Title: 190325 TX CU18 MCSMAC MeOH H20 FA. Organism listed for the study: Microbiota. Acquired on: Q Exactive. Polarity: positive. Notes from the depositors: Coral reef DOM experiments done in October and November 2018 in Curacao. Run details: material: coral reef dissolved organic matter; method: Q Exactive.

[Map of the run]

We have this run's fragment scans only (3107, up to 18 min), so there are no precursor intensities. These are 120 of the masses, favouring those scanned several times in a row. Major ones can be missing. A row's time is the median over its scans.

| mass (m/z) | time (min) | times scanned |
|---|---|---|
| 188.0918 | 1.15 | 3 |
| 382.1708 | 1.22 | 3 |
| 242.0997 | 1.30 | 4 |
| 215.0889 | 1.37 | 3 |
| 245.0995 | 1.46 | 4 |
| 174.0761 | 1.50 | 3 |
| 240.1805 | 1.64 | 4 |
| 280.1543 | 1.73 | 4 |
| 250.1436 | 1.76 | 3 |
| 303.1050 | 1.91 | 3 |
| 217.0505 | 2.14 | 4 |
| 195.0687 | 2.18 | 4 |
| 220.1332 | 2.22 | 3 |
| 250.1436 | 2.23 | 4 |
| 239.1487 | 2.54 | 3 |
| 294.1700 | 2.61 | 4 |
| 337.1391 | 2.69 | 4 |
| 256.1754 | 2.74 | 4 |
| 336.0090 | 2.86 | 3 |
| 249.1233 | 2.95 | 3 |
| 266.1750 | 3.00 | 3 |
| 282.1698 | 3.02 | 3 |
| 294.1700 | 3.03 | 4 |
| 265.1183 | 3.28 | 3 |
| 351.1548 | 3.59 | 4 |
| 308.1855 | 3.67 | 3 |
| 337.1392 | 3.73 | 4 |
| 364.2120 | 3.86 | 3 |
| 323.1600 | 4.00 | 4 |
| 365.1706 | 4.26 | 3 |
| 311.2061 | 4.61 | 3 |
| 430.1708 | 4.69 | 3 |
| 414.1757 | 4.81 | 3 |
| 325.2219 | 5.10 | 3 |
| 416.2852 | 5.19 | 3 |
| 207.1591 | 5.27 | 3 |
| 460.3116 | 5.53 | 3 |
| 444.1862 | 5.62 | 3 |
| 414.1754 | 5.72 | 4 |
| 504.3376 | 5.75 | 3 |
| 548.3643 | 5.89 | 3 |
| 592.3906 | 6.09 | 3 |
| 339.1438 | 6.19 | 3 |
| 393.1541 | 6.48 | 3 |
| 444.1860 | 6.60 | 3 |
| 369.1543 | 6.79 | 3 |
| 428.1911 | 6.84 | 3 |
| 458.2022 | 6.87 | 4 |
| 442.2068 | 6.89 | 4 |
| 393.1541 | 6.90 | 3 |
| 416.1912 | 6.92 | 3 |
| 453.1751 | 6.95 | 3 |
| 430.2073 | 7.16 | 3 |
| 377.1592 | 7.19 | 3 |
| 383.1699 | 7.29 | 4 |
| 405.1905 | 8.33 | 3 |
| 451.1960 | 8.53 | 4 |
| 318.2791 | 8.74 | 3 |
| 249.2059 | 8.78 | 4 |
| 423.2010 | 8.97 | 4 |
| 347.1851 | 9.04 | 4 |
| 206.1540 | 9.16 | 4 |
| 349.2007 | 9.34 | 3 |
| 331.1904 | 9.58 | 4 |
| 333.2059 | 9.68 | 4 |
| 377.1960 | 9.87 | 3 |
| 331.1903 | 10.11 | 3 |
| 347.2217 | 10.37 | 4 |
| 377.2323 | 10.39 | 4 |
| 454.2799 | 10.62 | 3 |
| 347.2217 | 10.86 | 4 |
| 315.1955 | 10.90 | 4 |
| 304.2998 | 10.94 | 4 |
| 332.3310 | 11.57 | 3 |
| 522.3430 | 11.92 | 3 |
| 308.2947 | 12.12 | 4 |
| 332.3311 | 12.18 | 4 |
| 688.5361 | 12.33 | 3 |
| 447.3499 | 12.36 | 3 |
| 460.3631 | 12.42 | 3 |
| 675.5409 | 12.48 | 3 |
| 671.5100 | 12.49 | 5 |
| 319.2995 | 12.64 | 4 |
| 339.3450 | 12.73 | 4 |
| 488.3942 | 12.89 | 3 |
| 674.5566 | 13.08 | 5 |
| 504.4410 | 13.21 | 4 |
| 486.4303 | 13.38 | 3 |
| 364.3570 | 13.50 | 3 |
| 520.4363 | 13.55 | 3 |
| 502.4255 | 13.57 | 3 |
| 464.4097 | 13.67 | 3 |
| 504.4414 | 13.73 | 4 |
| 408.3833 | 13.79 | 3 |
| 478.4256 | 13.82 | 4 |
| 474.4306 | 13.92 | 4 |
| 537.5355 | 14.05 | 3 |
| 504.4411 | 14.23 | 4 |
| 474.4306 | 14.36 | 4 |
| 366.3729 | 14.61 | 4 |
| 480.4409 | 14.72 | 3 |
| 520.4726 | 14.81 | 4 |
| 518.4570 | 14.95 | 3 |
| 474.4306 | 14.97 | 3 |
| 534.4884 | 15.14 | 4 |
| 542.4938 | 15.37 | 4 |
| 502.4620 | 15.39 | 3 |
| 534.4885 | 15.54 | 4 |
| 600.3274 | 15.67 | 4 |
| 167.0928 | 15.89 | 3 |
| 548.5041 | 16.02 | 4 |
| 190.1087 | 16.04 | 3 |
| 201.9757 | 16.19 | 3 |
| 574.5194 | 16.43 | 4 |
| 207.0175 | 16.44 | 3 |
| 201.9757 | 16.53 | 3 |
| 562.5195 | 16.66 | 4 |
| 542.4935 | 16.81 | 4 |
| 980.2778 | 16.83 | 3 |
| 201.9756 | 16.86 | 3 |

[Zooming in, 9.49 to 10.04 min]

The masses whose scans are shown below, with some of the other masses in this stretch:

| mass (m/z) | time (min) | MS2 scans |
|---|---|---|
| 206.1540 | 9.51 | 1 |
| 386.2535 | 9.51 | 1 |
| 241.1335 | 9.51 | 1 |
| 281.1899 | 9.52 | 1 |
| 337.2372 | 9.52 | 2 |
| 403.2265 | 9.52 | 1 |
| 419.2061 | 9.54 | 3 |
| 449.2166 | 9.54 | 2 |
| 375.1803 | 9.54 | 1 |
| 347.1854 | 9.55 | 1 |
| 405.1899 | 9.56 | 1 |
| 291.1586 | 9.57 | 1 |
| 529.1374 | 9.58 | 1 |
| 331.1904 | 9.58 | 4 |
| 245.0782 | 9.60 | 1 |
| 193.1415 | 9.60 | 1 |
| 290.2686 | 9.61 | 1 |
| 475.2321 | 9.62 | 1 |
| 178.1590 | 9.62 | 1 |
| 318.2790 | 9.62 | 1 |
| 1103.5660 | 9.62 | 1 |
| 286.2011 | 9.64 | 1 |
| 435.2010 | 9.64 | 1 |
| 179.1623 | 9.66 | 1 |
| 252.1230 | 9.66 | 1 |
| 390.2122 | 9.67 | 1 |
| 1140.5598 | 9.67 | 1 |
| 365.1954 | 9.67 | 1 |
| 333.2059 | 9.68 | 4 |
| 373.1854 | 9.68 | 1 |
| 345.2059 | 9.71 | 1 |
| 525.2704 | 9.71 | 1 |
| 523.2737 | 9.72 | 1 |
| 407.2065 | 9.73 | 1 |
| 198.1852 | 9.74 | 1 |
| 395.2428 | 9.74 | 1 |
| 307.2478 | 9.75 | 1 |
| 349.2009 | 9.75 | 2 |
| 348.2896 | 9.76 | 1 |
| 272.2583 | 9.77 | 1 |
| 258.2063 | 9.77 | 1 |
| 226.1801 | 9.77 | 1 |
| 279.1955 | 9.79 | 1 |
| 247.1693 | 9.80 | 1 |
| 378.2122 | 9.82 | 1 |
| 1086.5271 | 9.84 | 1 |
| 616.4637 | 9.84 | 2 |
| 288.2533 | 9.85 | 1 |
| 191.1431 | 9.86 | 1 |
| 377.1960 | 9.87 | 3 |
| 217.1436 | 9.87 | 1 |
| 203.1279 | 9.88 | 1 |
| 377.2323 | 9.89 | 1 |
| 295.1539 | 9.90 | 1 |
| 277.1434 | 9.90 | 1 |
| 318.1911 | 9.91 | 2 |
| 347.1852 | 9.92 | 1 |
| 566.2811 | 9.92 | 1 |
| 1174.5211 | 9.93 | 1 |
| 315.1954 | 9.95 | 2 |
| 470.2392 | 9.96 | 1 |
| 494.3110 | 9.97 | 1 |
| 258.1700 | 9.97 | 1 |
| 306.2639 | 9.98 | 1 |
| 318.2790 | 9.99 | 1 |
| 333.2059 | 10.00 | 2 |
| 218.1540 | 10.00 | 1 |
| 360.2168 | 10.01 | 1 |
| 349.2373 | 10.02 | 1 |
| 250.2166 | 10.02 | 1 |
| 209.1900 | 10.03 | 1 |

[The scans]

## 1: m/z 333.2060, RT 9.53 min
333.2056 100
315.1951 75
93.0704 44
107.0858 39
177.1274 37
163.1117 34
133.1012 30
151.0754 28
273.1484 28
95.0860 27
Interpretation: C20H29O4+; most likely C20H28O4 as [M+H]+. No structure assigned. Estimated probability 0.71.
Peaks: 333.2056 C20H29O4+ (precursor); 273.1484 C17H21O3+ (C3H8O lost); 177.1274 C12H17O+ (C8H12O3 lost); 163.1117 C11H15O+ (C9H14O3 lost); 151.0754 C9H11O2+ (C11H18O2 lost); 133.1012 C10H13+; 107.0858 C8H11+; 95.0860 C7H11+; 93.0704 C7H9+

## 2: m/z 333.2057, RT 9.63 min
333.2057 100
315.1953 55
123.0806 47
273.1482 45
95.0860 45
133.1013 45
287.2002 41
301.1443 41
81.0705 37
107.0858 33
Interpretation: Ion formula C20H29O4+; adduct and structure open. Estimated probability 0.99.
Peaks: 333.2057 C20H29O4+ (precursor); 315.1953 C20H27O3+ (H2O lost); 273.1482 C17H21O3+ (C3H8O lost); 133.1013 C10H13+; 123.0806 C8H11O+; 107.0858 C8H11+; 95.0860 C7H11+; 81.0705 C6H9+

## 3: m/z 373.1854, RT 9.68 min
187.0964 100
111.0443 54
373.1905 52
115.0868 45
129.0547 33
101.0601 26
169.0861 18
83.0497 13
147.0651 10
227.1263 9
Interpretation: Possibly a dimer of the ion at 187.0964. Low-mass fragments fit 129.0547 C6H9O3+, 115.0868 C5H11N2O+, 111.0443 C6H7O2+, 101.0601 C5H9O2+, 83.0497 C5H7O+. Formula: undetermined. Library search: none.

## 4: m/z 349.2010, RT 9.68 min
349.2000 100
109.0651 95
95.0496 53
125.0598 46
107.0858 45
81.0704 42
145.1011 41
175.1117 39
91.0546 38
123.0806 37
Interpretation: C20H29O5+; most likely C20H28O5 as [M+H]+. No structure assigned. Estimated probability 0.90.
Peaks: 349.2000 C20H29O5+ (precursor); 175.1117 C12H15O+ (C8H14O4 lost); 145.1011 C11H13+; 125.0598 C7H9O2+; 123.0806 C8H11O+; 109.0651 C7H9O+; 107.0858 C8H11+; 95.0496 C6H7O+; 91.0546 C7H7+; 81.0704 C6H9+

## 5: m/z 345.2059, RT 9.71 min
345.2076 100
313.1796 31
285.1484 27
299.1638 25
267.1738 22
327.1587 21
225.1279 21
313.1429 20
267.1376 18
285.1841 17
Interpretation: Ion formula C21H29O4+; adduct and structure open. Estimated probability 1.00.
Peaks: 345.2076 C21H29O4+ (precursor); 313.1796 C20H25O3+ (CH4O lost); 285.1484 C18H21O3+ (C3H8O lost); 267.1376 C18H19O2+; 225.1279 C16H17O+ (C5H12O3 lost)

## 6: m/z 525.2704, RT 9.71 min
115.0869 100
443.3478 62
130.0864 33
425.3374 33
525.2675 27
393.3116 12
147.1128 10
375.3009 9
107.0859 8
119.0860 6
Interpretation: Low-mass fragments fit 147.1128 C6H15N2O2+, 130.0864 C6H12NO2+, 119.0860 C9H11+, 115.0869 C5H11N2O+, 107.0859 C8H11+. Formula: undetermined. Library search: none.

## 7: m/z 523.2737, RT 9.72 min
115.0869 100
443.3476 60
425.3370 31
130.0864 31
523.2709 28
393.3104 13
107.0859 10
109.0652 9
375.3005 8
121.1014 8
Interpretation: Low-mass fragments fit 130.0864 C6H12NO2+, 121.1014 C9H13+, 115.0869 C5H11N2O+, 109.0652 C7H9O+, 107.0859 C8H11+. Formula: undetermined. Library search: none.

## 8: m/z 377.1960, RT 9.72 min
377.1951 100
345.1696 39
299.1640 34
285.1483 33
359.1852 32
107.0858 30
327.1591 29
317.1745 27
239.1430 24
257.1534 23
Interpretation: Ion formula C21H29O6+; adduct and structure open. Estimated probability 1.00.
Peaks: 377.1951 C21H29O6+ (precursor); 359.1852 C21H27O5+ (H2O lost); 345.1696 C20H25O5+ (CH4O lost); 327.1591 C20H23O4+; 317.1745 C19H25O4+ (C2H4O2 lost); 299.1640 C19H23O3+ (C2H6O3 lost); 285.1483 C18H21O3+ (C3H8O3 lost); 257.1534 C17H21O2+ (C4H8O4 lost); 239.1430 C17H19O+ (C4H10O5 lost); 107.0858 C8H11+

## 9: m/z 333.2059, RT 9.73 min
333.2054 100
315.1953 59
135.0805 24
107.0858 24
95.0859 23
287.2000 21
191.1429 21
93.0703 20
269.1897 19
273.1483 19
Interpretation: Ion formula C20H29O4+; adduct and structure open. Estimated probability 0.99.
Peaks: 333.2054 C20H29O4+ (precursor); 315.1953 C20H27O3+ (H2O lost); 273.1483 C17H21O3+ (C3H8O lost); 269.1897 C19H25O+ (CH2O2 + H2O lost); 191.1429 C13H19O+ (C7H10O3 lost); 135.0805 C9H11O+ (C11H18O3 lost); 107.0858 C8H11+; 95.0859 C7H11+; 93.0703 C7H9+

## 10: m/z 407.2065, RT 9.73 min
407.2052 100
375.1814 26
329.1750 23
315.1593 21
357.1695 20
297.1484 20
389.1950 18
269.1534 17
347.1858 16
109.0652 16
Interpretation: C22H31O7+; most likely C22H30O7 as [M+H]+. No structure assigned. Estimated probability 0.84.
Peaks: 407.2052 C22H31O7+ (precursor); 375.1814 C21H27O6+ (CH4O lost); 357.1695 C21H25O5+; 347.1858 C20H27O5+ (C2H4O2 lost); 329.1750 C20H25O4+ (C2H6O3 lost); 315.1593 C19H23O4+ (C3H8O3 lost); 297.1484 C19H21O3+; 269.1534 C18H21O2+ (C4H10O5 lost); 109.0652 C7H9O+

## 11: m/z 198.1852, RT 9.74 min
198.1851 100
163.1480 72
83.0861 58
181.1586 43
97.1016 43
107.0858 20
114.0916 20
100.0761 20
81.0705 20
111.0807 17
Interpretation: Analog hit: 3-hydroxylauric acid | CCCCCCCCCC(O)CC(=O)O | [M+H-H2O]+ | delta -0.9840 | +HN -O. 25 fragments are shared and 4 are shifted. That gives C12H24NO+. Suggests O replaced by NH (such as acid to amide).
Peaks: 198.1851 C12H24NO+ (precursor); 181.1586 C12H21O+ (NH3 lost); 163.1480 C12H19+ (H2O + NH3 lost); 114.0916 C6H12NO+ (C6H12 lost); 111.0807 C7H11O+ (C5H13N lost); 107.0858 C8H11+; 100.0761 C5H10NO+ (C7H14 lost); 97.1016 C7H13+ (C5H11NO lost); 83.0861 C6H11+ (C6H13NO lost); 81.0705 C6H9+ (C6H15NO lost)

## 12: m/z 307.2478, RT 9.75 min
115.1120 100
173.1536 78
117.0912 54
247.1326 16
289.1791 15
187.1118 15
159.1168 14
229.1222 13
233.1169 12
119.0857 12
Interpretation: C16H35O5+; most likely C16H34O5 as [M+H]+. No structure assigned. Estimated probability 0.93. Likely class: Organooxygen compounds.
Peaks: 173.1536 C10H21O2+ (C6H14O3 lost); 159.1168 C12H15+; 119.0857 C9H11+; 117.0912 C6H13O2+ (C10H22O3 lost); 115.1120 C7H15O+ (C9H20O4 lost)

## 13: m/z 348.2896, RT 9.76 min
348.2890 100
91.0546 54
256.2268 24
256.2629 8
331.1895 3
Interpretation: C22H38NO2+; most likely C22H38NO2 as [M]+. No structure assigned. Estimated probability 0.93.
Peaks: 348.2890 C22H38NO2+ (precursor); 256.2268 C15H30NO2+ (C7H8 lost); 91.0546 C7H7+
Candidates for C22H38NO2 [M]+, with the chance of each: C[N+](C)(CCCCCCCCCCCCC(=O)O)Cc1ccccc1 (in silico) (0.19); other (0.81)

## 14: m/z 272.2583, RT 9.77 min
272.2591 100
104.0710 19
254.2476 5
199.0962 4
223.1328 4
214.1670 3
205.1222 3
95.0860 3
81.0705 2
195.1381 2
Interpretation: C16H34NO2+; most likely C16H33NO2 as [M+H]+. No structure assigned. Estimated probability 0.82.
Peaks: 272.2591 C16H34NO2+ (precursor); 254.2476 C16H32NO+ (H2O lost); 104.0710 C4H10NO2+ (C12H24 lost); 95.0860 C7H11+; 81.0705 C6H9+

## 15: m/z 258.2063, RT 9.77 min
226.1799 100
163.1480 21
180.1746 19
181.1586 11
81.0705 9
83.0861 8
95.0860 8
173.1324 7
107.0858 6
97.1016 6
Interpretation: C14H28NO3+; most likely C14H27NO3 as [M+H]+. No structure assigned. Estimated probability 0.99. Likely class: Fatty Acyls.
Peaks: 226.1799 C13H24NO2+ (CH4O lost); 181.1586 C12H21O+ (C2H7NO2 lost); 180.1746 C12H22N+ (C2H6O3 lost); 173.1324 C13H17+; 163.1480 C12H19+; 107.0858 C8H11+; 97.1016 C7H13+ (C7H15NO3 lost); 95.0860 C7H11+ (C7H17NO3 lost); 83.0861 C6H11+ (C8H17NO3 lost); 81.0705 C6H9+ (C8H19NO3 lost)
Candidates for C14H27NO3 [M+H]+, with the chance of each: COC(=O)CCCCCCCCCCCC(N)=O (in silico) (0.09); 14-amino-14-oxotetradecanoic acid, NC(=O)CCCCCCCCCCCCC(=O)O (in silico) (0.03); other (0.88)

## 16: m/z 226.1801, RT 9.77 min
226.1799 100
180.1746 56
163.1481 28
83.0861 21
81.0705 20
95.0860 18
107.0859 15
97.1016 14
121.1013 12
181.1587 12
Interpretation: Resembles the [M+H-H2O]+ spectrum of Brassylic acid (O=C(O)CCCCCCCCCCCC(=O)O, m/z 227.1642); the precursor differs by +HN -O. (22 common, 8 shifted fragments) Ion formula C13H24NO2+. Suggests O replaced by NH (such as acid to amide). Treat the relationship as a lead only.
Peaks: 226.1799 C13H24NO2+ (precursor); 181.1587 C12H21O+ (CH3NO lost); 180.1746 C12H22N+ (CH2O2 lost); 163.1481 C12H19+ (CH5NO2 lost); 121.1013 C9H13+ (C4H11NO2 lost); 107.0859 C8H11+ (C5H13NO2 lost); 97.1016 C7H13+ (C6H11NO2 lost); 95.0860 C7H11+ (C6H13NO2 lost); 83.0861 C6H11+ (C7H13NO2 lost); 81.0705 C6H9+ (C7H15NO2 lost)

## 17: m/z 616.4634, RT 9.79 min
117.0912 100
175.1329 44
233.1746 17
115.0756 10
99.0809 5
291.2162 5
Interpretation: [M+NH4]+ of C30H62O11: PPG (10), CC(O)COC(C)COC(C)COC(C)COC(C)COC(C)COC(C)COC(C)COC(C)COC(C)CO, or an isomer much like it. Estimated probability 0.95. Likely class: Organooxygen compounds.
Peaks: 233.1746 C12H25O4+; 175.1329 C9H19O3+; 117.0912 C6H13O2+; 115.0756 C6H11O2+; 99.0809 C6H11O+
Candidates for C30H62O11 [M+NH4]+, with the chance of each: PPG (10), CC(O)COC(C)COC(C)COC(C)COC(C)COC(C)COC(C)COC(C)COC(C)COC(C)CO (0.48); CC(O)COC(C)COC(C)COC(C)COC(C)COCC(C)OCC(C)OCC(C)OCC(C)OCC(C)O (0.10); other (0.42)

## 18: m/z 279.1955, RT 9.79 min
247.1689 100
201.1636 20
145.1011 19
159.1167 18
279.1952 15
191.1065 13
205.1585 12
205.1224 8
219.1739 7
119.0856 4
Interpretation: Ion formula C17H27O3+; adduct and structure open. Estimated probability 1.00.
Peaks: 279.1952 C17H27O3+ (precursor); 247.1689 C16H23O2+ (CH4O lost); 219.1739 C15H23O+ (C2H4O2 lost); 205.1585 C14H21O+ (C3H6O2 lost); 205.1224 C13H17O2+ (C4H10O lost); 201.1636 C15H21+ (C2H6O3 lost); 191.1065 C12H15O2+ (C5H12O lost); 159.1167 C12H15+ (C5H12O3 lost); 145.1011 C11H13+ (C6H14O3 lost); 119.0856 C9H11+ (C8H16O3 lost)

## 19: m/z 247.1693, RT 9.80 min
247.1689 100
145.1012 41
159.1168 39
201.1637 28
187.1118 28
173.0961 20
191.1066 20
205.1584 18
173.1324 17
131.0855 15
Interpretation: Ion formula C16H23O2+; adduct and structure open. Estimated probability 1.00.
Peaks: 247.1689 C16H23O2+ (precursor); 205.1584 C14H21O+ (C2H2O lost); 201.1637 C15H21+ (CH2O2 lost); 191.1066 C12H15O2+ (C4H8 lost); 187.1118 C13H15O+ (C3H8O lost); 173.1324 C13H17+ (C3H6O2 lost); 173.0961 C12H13O+ (C4H10O lost); 159.1168 C12H15+ (C4H8O2 lost); 145.1012 C11H13+ (C5H10O2 lost); 131.0855 C10H11+ (C6H12O2 lost)

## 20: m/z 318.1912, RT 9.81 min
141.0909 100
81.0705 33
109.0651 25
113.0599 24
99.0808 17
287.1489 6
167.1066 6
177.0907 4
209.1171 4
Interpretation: C15H28NO6+; most likely C15H24O6 as [M+NH4]+. No structure assigned. Estimated probability 0.96.
Peaks: 287.1489 C14H23O6+ (CH5N lost); 209.1171 C12H17O3+; 167.1066 C10H15O2+ (C5H13NO4 lost); 141.0909 C8H13O2+ (C7H15NO4 lost); 113.0599 C6H9O2+; 109.0651 C7H9O+; 99.0808 C6H11O+; 81.0705 C6H9+

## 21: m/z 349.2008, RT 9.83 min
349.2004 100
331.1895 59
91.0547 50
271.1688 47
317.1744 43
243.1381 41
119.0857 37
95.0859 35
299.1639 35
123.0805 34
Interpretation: C20H29O5+; most likely C20H28O5 as [M+H]+. No structure assigned. Estimated probability 0.76.
Peaks: 349.2004 C20H29O5+ (precursor); 299.1639 C19H23O3+; 243.1381 C16H19O2+ (C4H10O3 lost); 123.0805 C8H11O+; 119.0857 C9H11+; 95.0859 C7H11+; 91.0547 C7H7+

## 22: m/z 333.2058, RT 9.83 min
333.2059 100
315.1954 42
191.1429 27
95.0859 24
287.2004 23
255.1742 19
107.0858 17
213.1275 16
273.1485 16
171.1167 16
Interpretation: Ion formula C20H29O4+; adduct and structure open. Estimated probability 0.99.
Peaks: 333.2059 C20H29O4+ (precursor); 315.1954 C20H27O3+ (H2O lost); 287.2004 C19H27O2+ (CH2O2 lost); 273.1485 C17H21O3+ (C3H8O lost); 255.1742 C18H23O+ (C2H6O3 lost); 213.1275 C15H17O+ (C5H12O3 lost); 191.1429 C13H19O+ (C7H10O3 lost); 171.1167 C13H15+ (C7H14O4 lost); 107.0858 C8H11+; 95.0859 C7H11+

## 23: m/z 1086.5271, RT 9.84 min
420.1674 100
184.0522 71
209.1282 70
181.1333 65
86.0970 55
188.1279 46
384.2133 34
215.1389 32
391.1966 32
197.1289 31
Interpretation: Low-mass fragments fit 86.0970 C5H12N+. Often a marker: 86.0970 (leucine or isoleucine immonium); isomers are possible. Formula: undetermined. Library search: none.

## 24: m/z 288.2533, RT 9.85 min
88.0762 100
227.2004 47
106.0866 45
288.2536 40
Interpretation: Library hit: Lauryl diethanolamide; C16H33NO3; [M+H]+; CCCCCCCCCCCC(=O)N(CCO)CCO. The spectrum does not place double bonds or branches. Compound class: Fatty Acyls.
Peaks: 288.2536 C16H34NO3+ (precursor); 227.2004 C14H27O2+ (C2H7NO lost); 106.0866 C4H12NO2+ (C12H22O lost); 88.0762 C4H10NO+

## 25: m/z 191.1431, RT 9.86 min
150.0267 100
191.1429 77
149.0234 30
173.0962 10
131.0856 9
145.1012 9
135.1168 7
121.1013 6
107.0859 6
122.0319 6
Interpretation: Ion formula C13H19O+; adduct and structure open. Some main peaks are unassigned, so the spectrum may be mixed.

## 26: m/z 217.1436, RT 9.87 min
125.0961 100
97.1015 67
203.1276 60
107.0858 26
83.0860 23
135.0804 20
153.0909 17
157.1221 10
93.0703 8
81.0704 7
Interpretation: Likely Dimethyl azelate, COC(=O)CCCCCCCC(=O)OC (C11H20O4, [M+H]+). Estimated probability 0.71. Likely class: Fatty Acyls.
Peaks: 203.1276 C10H19O4+ (CH2 lost); 157.1221 C9H17O2+ (*CCCCCCCC(=O)OC); 153.0909 C9H13O2+; 135.0804 C9H11O+; 125.0961 C8H13O+ (C3H8O3 lost); 107.0858 C8H11+; 97.1015 C7H13+ (C4H8O4 lost); 93.0703 C7H9+; 83.0860 C6H11+ (C5H10O4 lost); 81.0704 C6H9+ (C5H12O4 lost)
Candidates for C11H20O4 [M+H]+, with the chance of each: Dimethyl azelate, COC(=O)CCCCCCCC(=O)OC (0.71); 10-Methoxy-10-oxodecanoic acid, COC(=O)CCCCCCCCC(=O)O (0.04); other (0.25)

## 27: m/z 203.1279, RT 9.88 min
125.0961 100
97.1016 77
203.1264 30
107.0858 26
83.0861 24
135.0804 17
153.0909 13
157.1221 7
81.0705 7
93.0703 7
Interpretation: Ion formula C10H19O4+; adduct and structure open. May be an in-source fragment. Estimated probability 1.00.
Peaks: 203.1264 C10H19O4+ (precursor); 157.1221 C9H17O2+ (CH2O2 lost); 153.0909 C9H13O2+; 135.0804 C9H11O+; 125.0961 C8H13O+ (C2H6O3 lost); 107.0858 C8H11+; 97.1016 C7H13+ (C3H6O4 lost); 93.0703 C7H9+; 83.0861 C6H11+ (C4H8O4 lost); 81.0705 C6H9+ (C4H10O4 lost)

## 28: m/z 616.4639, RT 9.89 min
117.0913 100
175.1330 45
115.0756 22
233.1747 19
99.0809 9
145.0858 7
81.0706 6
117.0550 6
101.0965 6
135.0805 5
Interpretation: [M+NH4]+ of C30H62O11; best candidate, uncertain: PPG (10), CC(O)COC(C)COC(C)COC(C)COC(C)COC(C)COC(C)COC(C)COC(C)COC(C)CO. Estimated probability 0.66.
Peaks: 233.1747 C12H25O4+; 175.1330 C9H19O3+; 145.0858 C7H13O3+; 135.0805 C9H11O+; 117.0913 C6H13O2+; 117.0550 C5H9O3+; 115.0756 C6H11O2+; 101.0965 C6H13O+; 99.0809 C6H11O+; 81.0706 C6H9+
Candidates for C30H62O11 [M+NH4]+, with the chance of each: PPG (10), CC(O)COC(C)COC(C)COC(C)COC(C)COC(C)COC(C)COC(C)COC(C)COC(C)CO (0.66); CC(O)COC(C)COC(C)COC(C)COC(C)COCC(C)OCC(C)OCC(C)OCC(C)OCC(C)O (0.07); other (0.27)

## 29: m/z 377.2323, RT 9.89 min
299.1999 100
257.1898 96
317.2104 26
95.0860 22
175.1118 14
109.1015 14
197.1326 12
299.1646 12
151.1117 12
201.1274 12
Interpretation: C22H33O5+; most likely C22H32O5 as [M+H]+. No structure assigned. Estimated probability 0.84.
Peaks: 299.1646 C19H23O3+; 257.1898 C18H25O+ (C4H8O4 lost); 201.1274 C14H17O+ (C8H16O4 lost); 197.1326 C15H17+ (C7H16O5 lost); 175.1118 C12H15O+; 151.1117 C10H15O+; 109.1015 C8H13+; 95.0860 C7H11+

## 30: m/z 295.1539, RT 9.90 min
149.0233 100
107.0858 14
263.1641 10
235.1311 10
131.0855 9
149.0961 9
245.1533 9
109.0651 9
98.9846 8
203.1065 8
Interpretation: C16H23O5+; most likely C16H22O5 as [M+H]+. No structure assigned. Estimated probability 0.85.
Peaks: 203.1065 C13H15O2+ (C3H8O3 lost); 149.0961 C10H13O+ (C6H10O4 lost); 149.0233 C8H5O3+ (C8H18O2 lost); 131.0855 C10H11+ (C6H12O5 lost); 109.0651 C7H9O+ (C9H14O4 lost); 107.0858 C8H11+ (C8H12O5 lost)

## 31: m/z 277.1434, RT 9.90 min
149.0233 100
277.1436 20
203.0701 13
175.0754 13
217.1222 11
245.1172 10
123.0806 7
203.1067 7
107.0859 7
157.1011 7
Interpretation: Elutes with scan 30, and together they fit one molecule, C16H22O5, as [M+H]+ there and [M+H-H2O]+ here. The ion is then C16H21O4+.
Peaks: 277.1436 C16H21O4+ (precursor); 245.1172 C15H17O3+ (CH4O lost); 217.1222 C14H17O2+ (C2H4O2 lost); 203.1067 C13H15O2+ (C3H6O2 lost); 203.0701 C12H11O3+ (C4H10O lost); 175.0754 C11H11O2+ (C5H10O2 lost); 157.1011 C12H13+ (C4H8O4 lost); 149.0233 C8H5O3+ (C8H16O lost); 123.0806 C8H11O+ (C8H10O3 lost); 107.0859 C8H11+ (C8H10O4 lost)

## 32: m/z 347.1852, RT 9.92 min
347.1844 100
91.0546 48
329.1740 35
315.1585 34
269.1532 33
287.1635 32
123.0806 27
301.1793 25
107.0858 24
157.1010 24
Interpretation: Ion formula C20H27O5+; adduct and structure open. Estimated probability 1.00.
Peaks: 347.1844 C20H27O5+ (precursor); 157.1010 C12H13+ (C8H14O5 lost); 123.0806 C8H11O+; 107.0858 C8H11+; 91.0546 C7H7+

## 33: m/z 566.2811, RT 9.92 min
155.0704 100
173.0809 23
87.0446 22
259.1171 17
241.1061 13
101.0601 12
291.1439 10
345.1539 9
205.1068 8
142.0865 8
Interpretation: C25H44NO13+; most likely C25H40O13 as [M+NH4]+. No structure assigned. Estimated probability 0.94.
Peaks: 291.1439 C13H23O7+; 205.1068 C9H17O5+; 173.0809 C8H13O4+; 155.0704 C8H11O3+; 101.0601 C5H9O2+; 87.0446 C4H7O2+
Candidates for C25H40O13 [M+NH4]+, with the chance of each: COC(=O)CC(C)OC(=O)CC(C)OC(=O)CC(C)OC(=O)CC(C)OC(=O)CC(C)OC(=O)CC(C)O (in silico) (0.16); other (0.84)

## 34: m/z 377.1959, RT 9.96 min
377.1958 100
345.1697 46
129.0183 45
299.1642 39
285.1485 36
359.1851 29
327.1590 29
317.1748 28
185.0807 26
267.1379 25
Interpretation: C21H29O6+; most likely C21H28O6 as [M+H]+. No structure assigned. Estimated probability 0.87. Likely class: Prenol lipids.
Peaks: 377.1958 C21H29O6+ (precursor); 359.1851 C21H27O5+ (H2O lost); 345.1697 C20H25O5+ (CH4O lost); 327.1590 C20H23O4+; 317.1748 C19H25O4+ (C2H4O2 lost); 299.1642 C19H23O3+ (C2H6O3 lost); 285.1485 C18H21O3+ (C3H8O3 lost); 267.1379 C18H19O2+; 185.0807 C9H13O4+ (C12H16O2 lost); 129.0183 C5H5O4+

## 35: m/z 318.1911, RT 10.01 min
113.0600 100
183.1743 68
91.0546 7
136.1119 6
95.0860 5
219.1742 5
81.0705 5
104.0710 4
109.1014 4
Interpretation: C15H28NO6+; most likely C15H24O6 as [M+NH4]+. No structure assigned. Estimated probability 0.91.
Peaks: 183.1743 C12H23O+ (C3H5NO5 lost); 113.0600 C6H9O2+; 109.1014 C8H13+; 95.0860 C7H11+; 91.0546 C7H7+; 81.0705 C6H9+

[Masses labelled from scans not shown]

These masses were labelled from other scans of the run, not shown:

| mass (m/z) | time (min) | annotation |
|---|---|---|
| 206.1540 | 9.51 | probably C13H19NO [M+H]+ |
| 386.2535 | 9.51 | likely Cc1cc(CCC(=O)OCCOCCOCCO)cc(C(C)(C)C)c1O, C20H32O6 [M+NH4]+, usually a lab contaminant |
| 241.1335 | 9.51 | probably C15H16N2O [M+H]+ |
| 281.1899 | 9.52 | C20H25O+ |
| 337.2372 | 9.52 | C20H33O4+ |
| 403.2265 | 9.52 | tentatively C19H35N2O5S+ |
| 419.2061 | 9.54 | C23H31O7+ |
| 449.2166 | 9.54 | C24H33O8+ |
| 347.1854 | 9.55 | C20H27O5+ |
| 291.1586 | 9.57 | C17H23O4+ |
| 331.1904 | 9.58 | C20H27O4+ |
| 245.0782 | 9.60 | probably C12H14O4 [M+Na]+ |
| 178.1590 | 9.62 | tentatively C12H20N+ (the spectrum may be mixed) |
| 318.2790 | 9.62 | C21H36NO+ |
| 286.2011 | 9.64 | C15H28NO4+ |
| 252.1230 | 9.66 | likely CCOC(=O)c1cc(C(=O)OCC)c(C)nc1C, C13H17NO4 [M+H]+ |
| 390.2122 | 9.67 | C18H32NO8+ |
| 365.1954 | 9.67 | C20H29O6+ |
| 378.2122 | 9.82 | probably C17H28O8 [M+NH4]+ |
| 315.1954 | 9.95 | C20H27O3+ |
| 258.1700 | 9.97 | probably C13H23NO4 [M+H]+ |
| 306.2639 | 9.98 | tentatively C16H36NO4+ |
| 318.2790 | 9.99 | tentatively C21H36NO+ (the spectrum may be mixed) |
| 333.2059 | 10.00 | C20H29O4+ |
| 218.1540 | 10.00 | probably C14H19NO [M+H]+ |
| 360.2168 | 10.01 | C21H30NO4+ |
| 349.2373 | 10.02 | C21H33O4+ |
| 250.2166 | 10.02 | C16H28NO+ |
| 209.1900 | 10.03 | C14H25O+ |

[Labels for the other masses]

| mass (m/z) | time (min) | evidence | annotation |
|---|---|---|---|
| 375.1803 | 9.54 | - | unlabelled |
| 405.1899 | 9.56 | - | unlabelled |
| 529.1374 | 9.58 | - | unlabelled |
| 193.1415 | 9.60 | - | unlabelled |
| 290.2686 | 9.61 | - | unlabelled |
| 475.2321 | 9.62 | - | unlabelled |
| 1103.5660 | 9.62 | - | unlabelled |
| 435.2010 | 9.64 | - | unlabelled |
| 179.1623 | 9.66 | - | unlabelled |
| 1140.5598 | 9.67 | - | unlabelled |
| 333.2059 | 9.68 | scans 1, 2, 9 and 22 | probably C20H28O4 [M+H]+ |
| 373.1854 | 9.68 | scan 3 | unlabelled |
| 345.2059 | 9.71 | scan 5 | C21H29O4+ |
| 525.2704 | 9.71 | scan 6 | unlabelled |
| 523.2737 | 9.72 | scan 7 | unlabelled |
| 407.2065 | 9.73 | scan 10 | probably C22H30O7 [M+H]+ |
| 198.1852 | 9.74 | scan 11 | C12H24NO+ |
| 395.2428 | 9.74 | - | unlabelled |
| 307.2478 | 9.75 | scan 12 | probably C16H34O5 [M+H]+ |
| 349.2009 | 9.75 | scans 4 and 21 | probably C20H28O5 [M+H]+ |
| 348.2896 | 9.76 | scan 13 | probably C22H38NO2 [M]+ |
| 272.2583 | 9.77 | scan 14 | probably C16H33NO2 [M+H]+ |
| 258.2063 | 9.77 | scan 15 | probably C14H27NO3 [M+H]+ |
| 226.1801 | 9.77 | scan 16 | C13H24NO2+ |
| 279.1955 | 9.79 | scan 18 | C17H27O3+ |
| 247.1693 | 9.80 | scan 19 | C16H23O2+ |
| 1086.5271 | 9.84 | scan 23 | unlabelled |
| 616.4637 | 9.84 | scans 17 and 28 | PPG (10) or an isomer, C30H62O11 [M+NH4]+, usually a lab contaminant |
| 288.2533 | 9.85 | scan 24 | putatively Lauryl diethanolamide or an isomer, C16H33NO3 [M+H]+, usually a lab contaminant |
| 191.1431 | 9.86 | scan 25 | probably C13H19O+ (the spectrum may be mixed) |
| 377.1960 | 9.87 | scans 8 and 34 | probably C21H28O6 [M+H]+ |
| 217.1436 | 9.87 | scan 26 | likely Dimethyl azelate, C11H20O4 [M+H]+ |
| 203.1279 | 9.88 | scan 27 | C10H19O4+ |
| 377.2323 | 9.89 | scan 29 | probably C22H32O5 [M+H]+ |
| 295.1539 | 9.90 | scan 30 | probably C16H22O5 [M+H]+ |
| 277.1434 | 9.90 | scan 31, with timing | probably [M+H-H2O]+ of the molecule that gives 295.1539 (C16H22O5) |
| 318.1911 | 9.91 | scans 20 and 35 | probably C15H24O6 [M+NH4]+ |
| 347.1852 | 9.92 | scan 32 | C20H27O5+ |
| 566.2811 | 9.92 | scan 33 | probably C25H40O13 [M+NH4]+ |
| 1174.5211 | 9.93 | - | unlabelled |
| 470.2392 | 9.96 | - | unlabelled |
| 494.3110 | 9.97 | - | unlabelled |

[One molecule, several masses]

- At 9.90 min, 2 masses probably come from one molecule, C16H22O5: 295.1539 [M+H]+ and 277.1434 [M+H-H2O]+.